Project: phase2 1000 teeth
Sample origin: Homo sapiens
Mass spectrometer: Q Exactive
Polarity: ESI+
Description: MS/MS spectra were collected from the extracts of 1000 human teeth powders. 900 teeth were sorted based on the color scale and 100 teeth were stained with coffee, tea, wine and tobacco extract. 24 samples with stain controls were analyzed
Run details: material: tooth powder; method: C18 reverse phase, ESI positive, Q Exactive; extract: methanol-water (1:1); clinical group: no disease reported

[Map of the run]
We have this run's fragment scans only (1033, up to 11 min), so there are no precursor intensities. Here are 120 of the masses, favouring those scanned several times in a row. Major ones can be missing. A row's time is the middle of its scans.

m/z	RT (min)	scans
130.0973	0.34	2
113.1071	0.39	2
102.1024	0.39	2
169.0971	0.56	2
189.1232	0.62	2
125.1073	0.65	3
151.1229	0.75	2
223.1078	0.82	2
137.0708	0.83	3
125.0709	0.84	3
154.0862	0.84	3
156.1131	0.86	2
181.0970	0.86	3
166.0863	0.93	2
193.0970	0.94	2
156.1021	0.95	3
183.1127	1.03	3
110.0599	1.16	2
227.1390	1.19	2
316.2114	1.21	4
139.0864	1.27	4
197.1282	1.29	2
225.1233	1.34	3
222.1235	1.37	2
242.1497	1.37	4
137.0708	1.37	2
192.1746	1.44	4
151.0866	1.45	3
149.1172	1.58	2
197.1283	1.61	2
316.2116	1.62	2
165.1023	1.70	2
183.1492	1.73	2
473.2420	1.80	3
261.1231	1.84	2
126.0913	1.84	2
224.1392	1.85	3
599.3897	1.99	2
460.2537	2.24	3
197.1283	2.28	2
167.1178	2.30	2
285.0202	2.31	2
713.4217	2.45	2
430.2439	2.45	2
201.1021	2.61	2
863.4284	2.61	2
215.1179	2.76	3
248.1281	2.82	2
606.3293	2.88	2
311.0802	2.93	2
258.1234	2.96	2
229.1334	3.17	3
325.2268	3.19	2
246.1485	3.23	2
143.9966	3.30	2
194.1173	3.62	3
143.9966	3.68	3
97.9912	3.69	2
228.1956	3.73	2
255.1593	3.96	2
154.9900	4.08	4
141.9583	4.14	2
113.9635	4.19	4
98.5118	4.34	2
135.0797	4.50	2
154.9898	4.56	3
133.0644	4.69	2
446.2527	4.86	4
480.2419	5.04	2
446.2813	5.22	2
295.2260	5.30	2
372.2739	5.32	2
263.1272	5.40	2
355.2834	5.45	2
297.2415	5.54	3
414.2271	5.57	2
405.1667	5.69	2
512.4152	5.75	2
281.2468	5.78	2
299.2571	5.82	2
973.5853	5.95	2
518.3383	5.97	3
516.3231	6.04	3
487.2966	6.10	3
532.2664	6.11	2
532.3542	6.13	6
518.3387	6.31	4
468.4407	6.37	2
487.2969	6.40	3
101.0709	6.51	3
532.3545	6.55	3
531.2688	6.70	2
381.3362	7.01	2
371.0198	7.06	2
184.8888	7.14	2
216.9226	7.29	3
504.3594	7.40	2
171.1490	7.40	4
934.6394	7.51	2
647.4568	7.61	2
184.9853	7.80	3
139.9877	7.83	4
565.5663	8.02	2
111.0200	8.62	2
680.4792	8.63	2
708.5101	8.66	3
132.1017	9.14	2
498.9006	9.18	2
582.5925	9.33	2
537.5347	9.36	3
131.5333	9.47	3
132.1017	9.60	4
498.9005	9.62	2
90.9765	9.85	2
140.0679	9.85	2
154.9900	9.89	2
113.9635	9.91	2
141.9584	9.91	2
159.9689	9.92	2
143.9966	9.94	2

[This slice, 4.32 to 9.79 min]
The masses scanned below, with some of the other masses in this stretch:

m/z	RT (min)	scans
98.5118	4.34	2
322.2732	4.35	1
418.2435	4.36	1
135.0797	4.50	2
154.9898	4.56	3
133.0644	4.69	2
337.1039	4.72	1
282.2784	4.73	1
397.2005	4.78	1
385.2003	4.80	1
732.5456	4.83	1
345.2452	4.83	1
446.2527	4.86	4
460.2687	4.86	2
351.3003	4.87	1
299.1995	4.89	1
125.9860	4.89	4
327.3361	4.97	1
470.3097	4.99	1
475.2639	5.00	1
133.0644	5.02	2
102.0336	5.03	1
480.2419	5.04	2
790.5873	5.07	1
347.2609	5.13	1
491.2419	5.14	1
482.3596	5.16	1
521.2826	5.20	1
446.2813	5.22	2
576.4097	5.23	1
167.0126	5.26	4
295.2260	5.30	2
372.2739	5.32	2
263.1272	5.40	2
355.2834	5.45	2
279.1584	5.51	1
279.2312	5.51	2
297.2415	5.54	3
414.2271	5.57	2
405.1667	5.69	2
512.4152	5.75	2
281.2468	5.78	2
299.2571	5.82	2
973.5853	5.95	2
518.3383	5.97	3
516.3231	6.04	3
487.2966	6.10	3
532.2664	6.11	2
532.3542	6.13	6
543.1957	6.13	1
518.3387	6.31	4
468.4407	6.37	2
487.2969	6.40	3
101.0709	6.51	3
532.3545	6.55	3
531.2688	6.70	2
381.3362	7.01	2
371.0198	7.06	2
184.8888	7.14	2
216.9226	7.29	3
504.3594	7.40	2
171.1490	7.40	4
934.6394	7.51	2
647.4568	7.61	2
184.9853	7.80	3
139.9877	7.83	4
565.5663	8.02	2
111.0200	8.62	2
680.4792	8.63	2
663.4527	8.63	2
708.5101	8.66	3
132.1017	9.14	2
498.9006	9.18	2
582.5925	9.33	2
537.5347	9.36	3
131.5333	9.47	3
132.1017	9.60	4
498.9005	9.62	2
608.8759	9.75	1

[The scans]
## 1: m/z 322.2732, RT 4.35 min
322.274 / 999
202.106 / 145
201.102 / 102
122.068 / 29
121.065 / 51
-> The ion is C20H36NO2+. This scan alone may not settle the call.

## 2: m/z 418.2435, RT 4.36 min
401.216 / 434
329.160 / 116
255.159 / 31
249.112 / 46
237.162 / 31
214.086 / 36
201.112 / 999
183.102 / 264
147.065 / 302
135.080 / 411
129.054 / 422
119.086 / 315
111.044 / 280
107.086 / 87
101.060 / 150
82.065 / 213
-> The ion is C20H36NO8+. Estimated probability 1.00.
Peaks:
- 401.216 = C20H33O8+ (NH3 lost)
- 329.160 = C16H25O7+ (C4H11NO lost)
- 201.112 = C10H17O4+
- 183.102 = C10H15O3+
- 147.065 = C6H11O4+
- 135.080 = C9H11O+
- 129.054 = C6H9O3+
- 119.086 = C9H11+
- 111.044 = C6H7O2+
- 107.086 = C8H11+
- 101.060 = C5H9O2+

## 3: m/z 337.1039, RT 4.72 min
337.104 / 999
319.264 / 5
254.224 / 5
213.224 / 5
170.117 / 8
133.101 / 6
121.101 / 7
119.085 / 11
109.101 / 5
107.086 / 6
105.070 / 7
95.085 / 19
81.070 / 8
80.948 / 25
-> Best ion formula, uncertain: C18H18NaO5+. Estimated probability 0.59.
Peaks:
- 337.104 = C18H18NaO5+ precursor
- 133.101 = C10H13+
- 121.101 = C9H13+
- 119.085 = C9H11+
- 109.101 = C8H13+
- 107.086 = C8H11+
- 105.070 = C8H9+
- 95.085 = C7H11+
- 81.070 = C6H9+

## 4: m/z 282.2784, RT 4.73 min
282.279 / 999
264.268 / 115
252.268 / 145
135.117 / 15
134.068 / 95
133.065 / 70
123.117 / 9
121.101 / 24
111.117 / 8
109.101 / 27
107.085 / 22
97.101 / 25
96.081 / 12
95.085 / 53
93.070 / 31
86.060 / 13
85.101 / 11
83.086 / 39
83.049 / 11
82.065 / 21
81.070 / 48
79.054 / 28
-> Best ion formula, uncertain: C18H36NO+. Estimated probability 0.77.
Peaks:
- 282.279 = C18H36NO+ precursor
- 264.268 = C18H34N+ (H2O lost)
- 252.268 = C17H34N+ (CH2O lost)
- 135.117 = C10H15+
- 123.117 = C9H15+
- 121.101 = C9H13+
- 111.117 = C8H15+
- 109.101 = C8H13+
- 107.085 = C8H11+
- 97.101 = C7H13+
- 96.081 = C6H10N+
- 95.085 = C7H11+
- 93.070 = C7H9+
- 86.060 = C4H8NO+
- 85.101 = C6H13+
- 83.086 = C6H11+
- 83.049 = C5H7O+
- 82.065 = C5H8N+
- 81.070 = C6H9+
- 79.054 = C6H7+

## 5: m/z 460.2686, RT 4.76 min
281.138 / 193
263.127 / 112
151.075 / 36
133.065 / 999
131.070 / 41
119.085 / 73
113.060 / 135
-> Best ion formula, uncertain: C26H38NO6+. Estimated probability 0.84.
Peaks:
- 281.138 = C15H21O5+
- 263.127 = C15H19O4+
- 133.065 = C9H9O+
- 131.070 = C6H11O3+
- 119.085 = C9H11+
- 113.060 = C6H9O2+

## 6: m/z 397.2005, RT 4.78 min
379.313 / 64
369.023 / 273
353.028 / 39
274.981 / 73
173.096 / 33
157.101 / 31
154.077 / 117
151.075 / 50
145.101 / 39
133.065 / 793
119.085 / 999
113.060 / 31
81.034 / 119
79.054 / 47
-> The ion is C24H29O5+. This scan alone may not settle the call. Estimated probability 0.91.
Peaks:
- 154.077 = C12H10+•
- 151.075 = C9H11O2+
- 133.065 = C9H9O+
- 119.085 = C9H11+
- 81.034 = C5H5O+
- 79.054 = C6H7+
Structure candidates for C24H30O6 [M+H-H2O]+, most likely first:
- 17% Dimethyldibenzylidene sorbitol, Cc1ccc(C2OC3COC(c4ccc(C)c(C)c4)OC3C(C(O)CO)O2)cc1C
- 6% Cc1ccc(C)c(C2OC3COC(c4cc(C)ccc4C)OC3C(C(O)CO)O2)c1
- 77% not listed

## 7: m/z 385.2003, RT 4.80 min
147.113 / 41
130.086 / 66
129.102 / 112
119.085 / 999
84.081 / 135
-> Low-mass fragments fit 130.086 C6H12NO2+, 129.102 C6H13N2O+, 119.085 C9H11+, 84.081 C5H10N+.

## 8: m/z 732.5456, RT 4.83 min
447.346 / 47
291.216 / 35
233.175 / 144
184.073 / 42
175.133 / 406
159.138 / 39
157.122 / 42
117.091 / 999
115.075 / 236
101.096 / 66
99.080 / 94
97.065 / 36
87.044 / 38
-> Likely PPG (12), CC(O)COC(C)COC(C)COC(C)COC(C)COC(C)COC(C)COC(C)COC(C)COC(C)COC(C)COC(C)CO (C36H74O13, [M+NH4]+). Estimated probability 0.89.
Peaks:
- 233.175 = C12H25O4+
- 175.133 = C9H19O3+
- 157.122 = C9H17O2+
- 117.091 = C6H13O2+
- 115.075 = C6H11O2+
- 101.096 = C6H13O+
- 99.080 = C6H11O+
Structure candidates for C36H74O13 [M+NH4]+, most likely first:
- 89% PPG (12), CC(O)COC(C)COC(C)COC(C)COC(C)COC(C)COC(C)COC(C)COC(C)COC(C)COC(C)COC(C)CO
- 11% not listed

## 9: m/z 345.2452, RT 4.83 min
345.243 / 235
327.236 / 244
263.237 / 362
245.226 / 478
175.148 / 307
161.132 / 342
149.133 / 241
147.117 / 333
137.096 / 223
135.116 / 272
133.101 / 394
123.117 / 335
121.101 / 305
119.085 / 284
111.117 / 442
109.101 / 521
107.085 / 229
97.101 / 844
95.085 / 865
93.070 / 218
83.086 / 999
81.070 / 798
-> Ranked ion formulas (unconfirmed): C19H37O3S+ 0.72. Assuming C19H37O3S+: assigned product ions: 327.236 C19H35O2S+, 263.237 C18H31O+, 245.226 C18H29+, 175.148 C13H19+, 161.132 C12H17+, 149.133 C11H17+, 147.117 C11H15+, 137.096 C9H13O+, 135.116 C10H15+, 133.101 C10H13+, 123.117 C9H15+, 121.101 C9H13+, 119.085 C9H11+, 111.117 C8H15+, 109.101 C8H13+, 107.085 C8H11+, 97.101 C7H13+, 95.085 C7H11+, 93.070 C7H9+, 83.086 C6H11+, 81.070 C6H9+.

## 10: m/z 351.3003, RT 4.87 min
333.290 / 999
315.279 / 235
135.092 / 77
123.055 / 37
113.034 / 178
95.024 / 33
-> Likely formula C21H38N2O2 ([M+H]+, ion C21H39N2O2+). Estimated probability 0.98.
Peaks:
- 333.290 = C21H37N2O+ (H2O lost)
- 315.279 = C21H35N2+ (2 H2O lost)
- 135.092 = C8H11N2+
- 113.034 = C4H5N2O2+

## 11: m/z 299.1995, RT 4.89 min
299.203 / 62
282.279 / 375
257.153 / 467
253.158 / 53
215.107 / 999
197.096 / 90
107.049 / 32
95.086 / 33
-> Likely formula C20H26O2 ([M+H]+, ion C20H27O2+). Estimated probability 0.79.
Peaks:
- 299.203 = C20H27O2+ precursor
- 257.153 = C17H21O2+ (C3H6 lost)
- 253.158 = C18H21O+ (C2H6O lost)
- 215.107 = C14H15O2+ (C6H12 lost)
- 197.096 = C14H13O+
Structure candidates for C20H26O2 [M+H]+, most likely first:
- 27% Cc1cc(O)c(C(C)C)cc1-c1cc(C(C)C)c(O)cc1C
- 6% Cc1cc(O)c(-c2c(O)cc(C)cc2C(C)C)c(C(C)C)c1
- 6% Cc1cc(-c2cc(C)cc(C(C)C)c2O)c(O)c(C(C)C)c1
- 5% Cc1cc(-c2cc(C)c(O)cc2C(C)C)c(C(C)C)cc1O
- 4% Cc1cc(-c2cc(C)c(O)c(C(C)C)c2)cc(C(C)C)c1O
- 52% not listed

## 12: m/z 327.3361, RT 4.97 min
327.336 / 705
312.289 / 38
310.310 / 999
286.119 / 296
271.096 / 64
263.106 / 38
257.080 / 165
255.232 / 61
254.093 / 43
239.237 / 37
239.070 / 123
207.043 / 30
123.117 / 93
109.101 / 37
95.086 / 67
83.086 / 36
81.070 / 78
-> Likely formula C20H42N2O ([M+H]+, ion C20H43N2O+). Estimated probability 0.99. Class: Fatty Acyls.
Peaks:
- 327.336 = C20H43N2O+ precursor
- 310.310 = C20H40NO+ (NH3 lost)
- 123.117 = C9H15+
- 95.086 = C7H11+
- 81.070 = C6H9+

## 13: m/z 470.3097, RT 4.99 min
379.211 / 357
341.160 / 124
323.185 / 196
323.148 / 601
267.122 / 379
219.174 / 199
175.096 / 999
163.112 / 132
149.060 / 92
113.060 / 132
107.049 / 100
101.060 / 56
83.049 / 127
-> Likely formula C25H40O7 ([M+NH4]+, ion C25H44NO7+). Estimated probability 0.84.
Peaks:
- 341.160 = C17H25O7+
- 323.185 = C18H27O5+
- 267.122 = C14H19O5+
- 219.174 = C15H23O+
- 175.096 = C8H15O4+
- 163.112 = C11H15O+
- 149.060 = C9H9O2+
- 113.060 = C6H9O2+
- 107.049 = C7H7O+
- 101.060 = C5H9O2+
- 83.049 = C5H7O+
Structure candidates for C25H40O7 [M+NH4]+, most likely first:
- 20% CCC(=O)OCC(CO)(CO)COC(=O)CCc1cc(C(C)(C)C)c(O)c(C(C)(C)C)c1 (in silico)
- 80% not listed

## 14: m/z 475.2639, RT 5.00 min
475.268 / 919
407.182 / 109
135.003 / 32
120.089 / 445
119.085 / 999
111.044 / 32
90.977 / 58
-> Comes out with scan 13, and the two masses fit one molecule, C25H40O7, as [M+NH4]+ there and [M+Na]+ here. So this ion is probably C25H40NaO7+.
Peaks:
- 475.268 = C25H40NaO7+ precursor
- 119.085 = C9H11+

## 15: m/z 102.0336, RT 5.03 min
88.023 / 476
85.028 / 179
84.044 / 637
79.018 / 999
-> Unknown.

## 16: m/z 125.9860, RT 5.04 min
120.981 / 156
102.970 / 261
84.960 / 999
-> Probably not a sample metabolite as such: calcium adduct ion, CaC3H4NO2+. Estimated probability 0.65.

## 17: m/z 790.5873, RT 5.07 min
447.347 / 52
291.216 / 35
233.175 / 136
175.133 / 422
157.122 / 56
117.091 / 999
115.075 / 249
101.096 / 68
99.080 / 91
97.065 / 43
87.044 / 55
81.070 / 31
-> Likely CC(O)COC(C)COC(C)COC(C)COC(C)COC(C)COC(C)COC(C)COC(C)COC(C)COC(C)COC(C)COC(C)CO (C39H80O14, [M+NH4]+). Estimated probability 0.76. Class: Organooxygen compounds.
Peaks:
- 233.175 = C12H25O4+
- 175.133 = C9H19O3+
- 157.122 = C9H17O2+
- 117.091 = C6H13O2+
- 115.075 = C6H11O2+
- 101.096 = C6H13O+
- 99.080 = C6H11O+
- 97.065 = C6H9O+
- 87.044 = C4H7O2+
Structure candidates for C39H80O14 [M+NH4]+, most likely first:
- 76% CC(O)COC(C)COC(C)COC(C)COC(C)COC(C)COC(C)COC(C)COC(C)COC(C)COC(C)COC(C)COC(C)CO
- 24% not listed

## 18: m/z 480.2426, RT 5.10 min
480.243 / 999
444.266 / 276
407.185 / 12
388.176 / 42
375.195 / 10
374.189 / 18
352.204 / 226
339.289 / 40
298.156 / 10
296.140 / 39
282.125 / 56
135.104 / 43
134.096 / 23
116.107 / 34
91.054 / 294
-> Neutral losses: HCl to 444.266. Low-mass fragments fit 134.096 C9H12N+, 116.107 C6H14NO+, 91.054 C7H7+. Commonly read as 91.054 (benzyl or tropylium), though other structures fit.

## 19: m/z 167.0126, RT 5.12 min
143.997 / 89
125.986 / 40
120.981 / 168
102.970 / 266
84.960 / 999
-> Reads as inorganic or metal-containing ion. Estimated probability 0.80.

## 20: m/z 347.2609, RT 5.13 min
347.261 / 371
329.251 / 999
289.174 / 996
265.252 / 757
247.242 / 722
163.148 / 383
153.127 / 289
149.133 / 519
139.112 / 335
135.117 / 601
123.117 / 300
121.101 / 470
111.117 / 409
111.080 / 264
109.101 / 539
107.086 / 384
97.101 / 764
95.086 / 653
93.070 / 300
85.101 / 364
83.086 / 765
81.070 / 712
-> Neutral losses: H2O to 329.251. Low-mass fragments fit 139.112 C9H15O+, 135.117 C10H15+, 123.117 C9H15+, 121.101 C9H13+, 111.117 C8H15+, 111.080 C7H11O+, 109.101 C8H13+, 107.086 C8H11+, 97.101 C7H13+, 95.086 C7H11+, 93.070 C7H9+, 85.101 C6H13+, 83.086 C6H11+, 81.070 C6H9+.

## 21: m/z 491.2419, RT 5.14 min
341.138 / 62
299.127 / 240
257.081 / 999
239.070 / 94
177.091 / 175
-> Likely formula C30H34O6 ([M+H]+, ion C30H35O6+). Estimated probability 0.76.
Peaks:
- 341.138 = C20H21O5+
- 299.127 = C18H19O4+
- 257.081 = C15H13O4+
- 239.070 = C15H11O3+
- 177.091 = C11H13O2+

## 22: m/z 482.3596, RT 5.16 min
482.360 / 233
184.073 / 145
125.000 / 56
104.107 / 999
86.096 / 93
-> Probably LPC O-16:0, C24H52NO6P, as [M+H]+. Estimated probability 0.84.
Peaks:
- 482.360 = C24H53NO6P+ precursor
- 184.073 = C5H15NO4P+
- 125.000 = C2H6O4P+
- 104.107 = C5H14NO+
- 86.096 = C5H12N+

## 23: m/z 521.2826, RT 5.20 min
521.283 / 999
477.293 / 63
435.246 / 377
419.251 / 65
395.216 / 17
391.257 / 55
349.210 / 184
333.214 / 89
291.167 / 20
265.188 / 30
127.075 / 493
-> [M+Na]+ of C25H42N2O8; a weak lead is C=C(C)C(=O)OCC(C)OC(=O)NCC(C)(C)CC(C)CCNC(=O)OCC(C)OC(=O)C(=C)C or something close to it. Estimated probability 0.50.
Peaks:
- 521.283 = C25H42N2NaO8+ precursor
- 477.293 = C24H42N2NaO6+ (CO2 lost)
- 435.246 = C21H36N2NaO6+ (C4H6O2 lost)
- 419.251 = C21H36N2NaO5+
- 391.257 = C20H36N2NaO4+
- 349.210 = C17H30N2NaO4+
- 333.214 = C17H30N2NaO3+
- 291.167 = C14H24N2NaO3+
- 265.188 = C13H26N2NaO2+
- 127.075 = C7H11O2+

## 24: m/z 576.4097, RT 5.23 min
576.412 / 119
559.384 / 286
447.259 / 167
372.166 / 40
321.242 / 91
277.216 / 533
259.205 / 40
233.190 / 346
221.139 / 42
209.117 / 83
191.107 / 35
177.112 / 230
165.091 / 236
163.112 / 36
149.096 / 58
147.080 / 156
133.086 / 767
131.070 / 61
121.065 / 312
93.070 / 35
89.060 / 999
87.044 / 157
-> Tentatively Anapoe-X-114, CC(C)(C)CC(C)(C)c1ccc(OCCOCCOCCOCCOCCOCCOCCOCCO)cc1 (C30H54O9, [M+NH4]+). Estimated probability 0.53.
Peaks:
- 576.412 = C30H58NO9+ precursor
- 559.384 = C30H55O9+ (NH3 lost)
- 447.259 = C22H39O9+
- 277.216 = C18H29O2+
- 259.205 = C18H27O+
- 233.190 = C16H25O+
- 221.139 = C10H21O5+
- 209.117 = C12H17O3+
- 177.112 = C8H17O4+
- 165.091 = C10H13O2+
- 149.096 = C10H13O+
- 147.080 = C10H11O+
- 133.086 = C6H13O3+
- 131.070 = C6H11O3+
- 121.065 = C8H9O+
- 89.060 = C4H9O2+
- 87.044 = C4H7O2+
Structure candidates for C30H54O9 [M+NH4]+, most likely first:
- 53% Anapoe-X-114, CC(C)(C)CC(C)(C)c1ccc(OCCOCCOCCOCCOCCOCCOCCOCCO)cc1
- 11% CCCCCCCCc1ccc(OCCOCCOCCOCCOCCOCCOCCOCCO)cc1
- 36% not listed

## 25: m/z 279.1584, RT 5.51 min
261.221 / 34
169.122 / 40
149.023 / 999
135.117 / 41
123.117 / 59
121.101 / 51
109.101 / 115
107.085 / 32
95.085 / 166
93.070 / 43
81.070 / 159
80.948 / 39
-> Level 3: C16H22O4 | [M+H]+ | Dibutyl phthalate or isomer | CCCCOC(=O)c1ccccc1C(=O)OCCCC.
Peaks:
- 149.023 = C8H5O3+
- 135.117 = C10H15+
- 123.117 = C9H15+
- 121.101 = C9H13+
- 109.101 = C8H13+
- 95.085 = C7H11+
- 93.070 = C7H9+
- 81.070 = C6H9+

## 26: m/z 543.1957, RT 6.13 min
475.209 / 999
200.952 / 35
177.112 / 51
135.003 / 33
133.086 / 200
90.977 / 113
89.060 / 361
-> Low-mass fragments fit 133.086 C6H13O3+, 89.060 C4H9O2+. Commonly read as 133.086 (polyethylene glycol unit), 89.060 (polyethylene glycol unit), though other structures fit.

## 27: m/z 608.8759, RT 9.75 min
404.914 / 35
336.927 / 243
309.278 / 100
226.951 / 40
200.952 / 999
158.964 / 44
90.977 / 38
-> Reads as inorganic or metal-containing ion. Estimated probability 0.80.

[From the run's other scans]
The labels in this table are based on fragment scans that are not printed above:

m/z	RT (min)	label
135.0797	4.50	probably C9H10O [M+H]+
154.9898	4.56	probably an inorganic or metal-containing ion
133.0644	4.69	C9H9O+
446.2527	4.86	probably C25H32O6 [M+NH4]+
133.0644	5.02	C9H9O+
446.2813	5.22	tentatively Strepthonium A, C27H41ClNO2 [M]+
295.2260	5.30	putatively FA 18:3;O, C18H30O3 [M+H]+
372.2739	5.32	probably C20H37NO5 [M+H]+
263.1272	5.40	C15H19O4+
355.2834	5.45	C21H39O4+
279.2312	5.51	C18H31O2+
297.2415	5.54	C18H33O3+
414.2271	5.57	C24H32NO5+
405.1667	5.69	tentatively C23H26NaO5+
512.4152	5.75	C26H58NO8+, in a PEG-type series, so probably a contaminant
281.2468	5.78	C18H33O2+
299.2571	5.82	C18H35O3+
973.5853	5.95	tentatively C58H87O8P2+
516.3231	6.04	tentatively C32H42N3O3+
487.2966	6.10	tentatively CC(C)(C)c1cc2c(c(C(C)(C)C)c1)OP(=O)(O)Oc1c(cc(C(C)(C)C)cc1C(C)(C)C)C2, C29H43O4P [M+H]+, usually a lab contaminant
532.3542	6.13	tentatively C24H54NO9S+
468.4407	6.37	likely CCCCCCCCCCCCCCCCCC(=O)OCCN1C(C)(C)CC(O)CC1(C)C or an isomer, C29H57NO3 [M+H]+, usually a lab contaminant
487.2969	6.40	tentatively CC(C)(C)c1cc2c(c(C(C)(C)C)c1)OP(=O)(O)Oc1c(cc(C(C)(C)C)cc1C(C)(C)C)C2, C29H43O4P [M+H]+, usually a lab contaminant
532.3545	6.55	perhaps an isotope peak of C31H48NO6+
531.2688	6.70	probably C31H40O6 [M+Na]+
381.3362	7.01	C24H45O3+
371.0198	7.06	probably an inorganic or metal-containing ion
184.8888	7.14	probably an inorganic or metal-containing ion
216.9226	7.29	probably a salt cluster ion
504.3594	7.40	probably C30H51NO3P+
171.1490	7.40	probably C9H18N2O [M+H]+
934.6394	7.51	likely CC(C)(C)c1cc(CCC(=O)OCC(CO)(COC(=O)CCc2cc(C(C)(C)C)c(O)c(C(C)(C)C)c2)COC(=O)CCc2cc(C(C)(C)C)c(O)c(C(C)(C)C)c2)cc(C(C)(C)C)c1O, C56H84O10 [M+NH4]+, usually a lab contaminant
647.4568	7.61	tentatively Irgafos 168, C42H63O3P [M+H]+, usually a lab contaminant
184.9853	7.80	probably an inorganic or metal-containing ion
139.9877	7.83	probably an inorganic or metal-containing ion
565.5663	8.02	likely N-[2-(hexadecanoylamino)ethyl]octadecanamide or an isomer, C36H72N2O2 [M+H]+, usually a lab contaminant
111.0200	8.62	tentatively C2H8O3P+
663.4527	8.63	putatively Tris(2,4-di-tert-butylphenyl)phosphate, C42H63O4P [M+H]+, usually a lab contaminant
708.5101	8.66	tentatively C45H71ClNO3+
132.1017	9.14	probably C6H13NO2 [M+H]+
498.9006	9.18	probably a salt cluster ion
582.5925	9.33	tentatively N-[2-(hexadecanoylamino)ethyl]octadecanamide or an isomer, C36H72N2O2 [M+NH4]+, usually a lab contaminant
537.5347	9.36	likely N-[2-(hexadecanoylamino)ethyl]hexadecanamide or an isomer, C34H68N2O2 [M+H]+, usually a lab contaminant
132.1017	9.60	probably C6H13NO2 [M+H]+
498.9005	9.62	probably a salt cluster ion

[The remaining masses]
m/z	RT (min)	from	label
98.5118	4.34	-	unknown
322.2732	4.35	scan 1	probably C20H36NO2+
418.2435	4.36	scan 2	C20H36NO8+
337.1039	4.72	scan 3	tentatively C18H18NaO5+
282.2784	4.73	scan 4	tentatively C18H36NO+
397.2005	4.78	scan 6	probably C24H29O5+
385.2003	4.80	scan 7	unknown
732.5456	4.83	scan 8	likely PPG (12), C36H74O13 [M+NH4]+, usually a lab contaminant
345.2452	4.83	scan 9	unknown
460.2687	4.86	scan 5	tentatively C26H38NO6+
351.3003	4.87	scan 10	probably C21H38N2O2 [M+H]+
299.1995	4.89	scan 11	probably C20H26O2 [M+H]+
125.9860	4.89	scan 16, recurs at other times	probably a calcium adduct ion (perhaps background, or a peak's tail)
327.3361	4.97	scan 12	probably C20H42N2O [M+H]+
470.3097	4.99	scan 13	probably C25H40O7 [M+NH4]+
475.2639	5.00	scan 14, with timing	probably [M+Na]+ of the molecule that gives 470.3097 (C25H40O7)
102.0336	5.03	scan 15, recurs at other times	unknown (perhaps background, or a peak's tail)
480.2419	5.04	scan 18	unknown
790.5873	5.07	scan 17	likely CC(O)COC(C)COC(C)COC(C)COC(C)COC(C)COC(C)COC(C)COC(C)COC(C)COC(C)COC(C)COC(C)CO, C39H80O14 [M+NH4]+, usually a lab contaminant
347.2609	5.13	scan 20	unknown
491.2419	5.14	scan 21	probably C30H34O6 [M+H]+
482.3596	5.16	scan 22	likely LPC O-16:0, C24H52NO6P [M+H]+
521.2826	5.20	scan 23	tentatively C=C(C)C(=O)OCC(C)OC(=O)NCC(C)(C)CC(C)CCNC(=O)OCC(C)OC(=O)C(=C)C or an isomer, C25H42N2O8 [M+Na]+
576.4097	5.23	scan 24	tentatively Anapoe-X-114, C30H54O9 [M+NH4]+, usually a lab contaminant
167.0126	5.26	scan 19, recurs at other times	probably an inorganic or metal-containing ion (perhaps background, or a peak's tail)
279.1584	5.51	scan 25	tentatively Dibutyl phthalate or an isomer, C16H22O4 [M+H]+, usually a lab contaminant
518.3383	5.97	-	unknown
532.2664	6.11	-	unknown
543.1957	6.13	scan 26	unknown
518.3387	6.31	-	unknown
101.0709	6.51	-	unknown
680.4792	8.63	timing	probably [M+NH4]+ of the molecule that gives 663.4527 (putatively Tris(2,4-di-tert-butylphenyl)phosphate), usually a lab contaminant
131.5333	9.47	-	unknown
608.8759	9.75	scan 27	probably an inorganic or metal-containing ion

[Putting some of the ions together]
- At 4.99 min, 2 masses probably come from one molecule, C25H40O7: 470.3097 [M+NH4]+ and 475.2639 [M+Na]+.
- At 8.63 min, 2 masses probably come from one molecule, putatively Tris(2,4-di-tert-butylphenyl)phosphate (C42H63O4P), usually a lab contaminant: 663.4527 [M+H]+ and 680.4792 [M+NH4]+.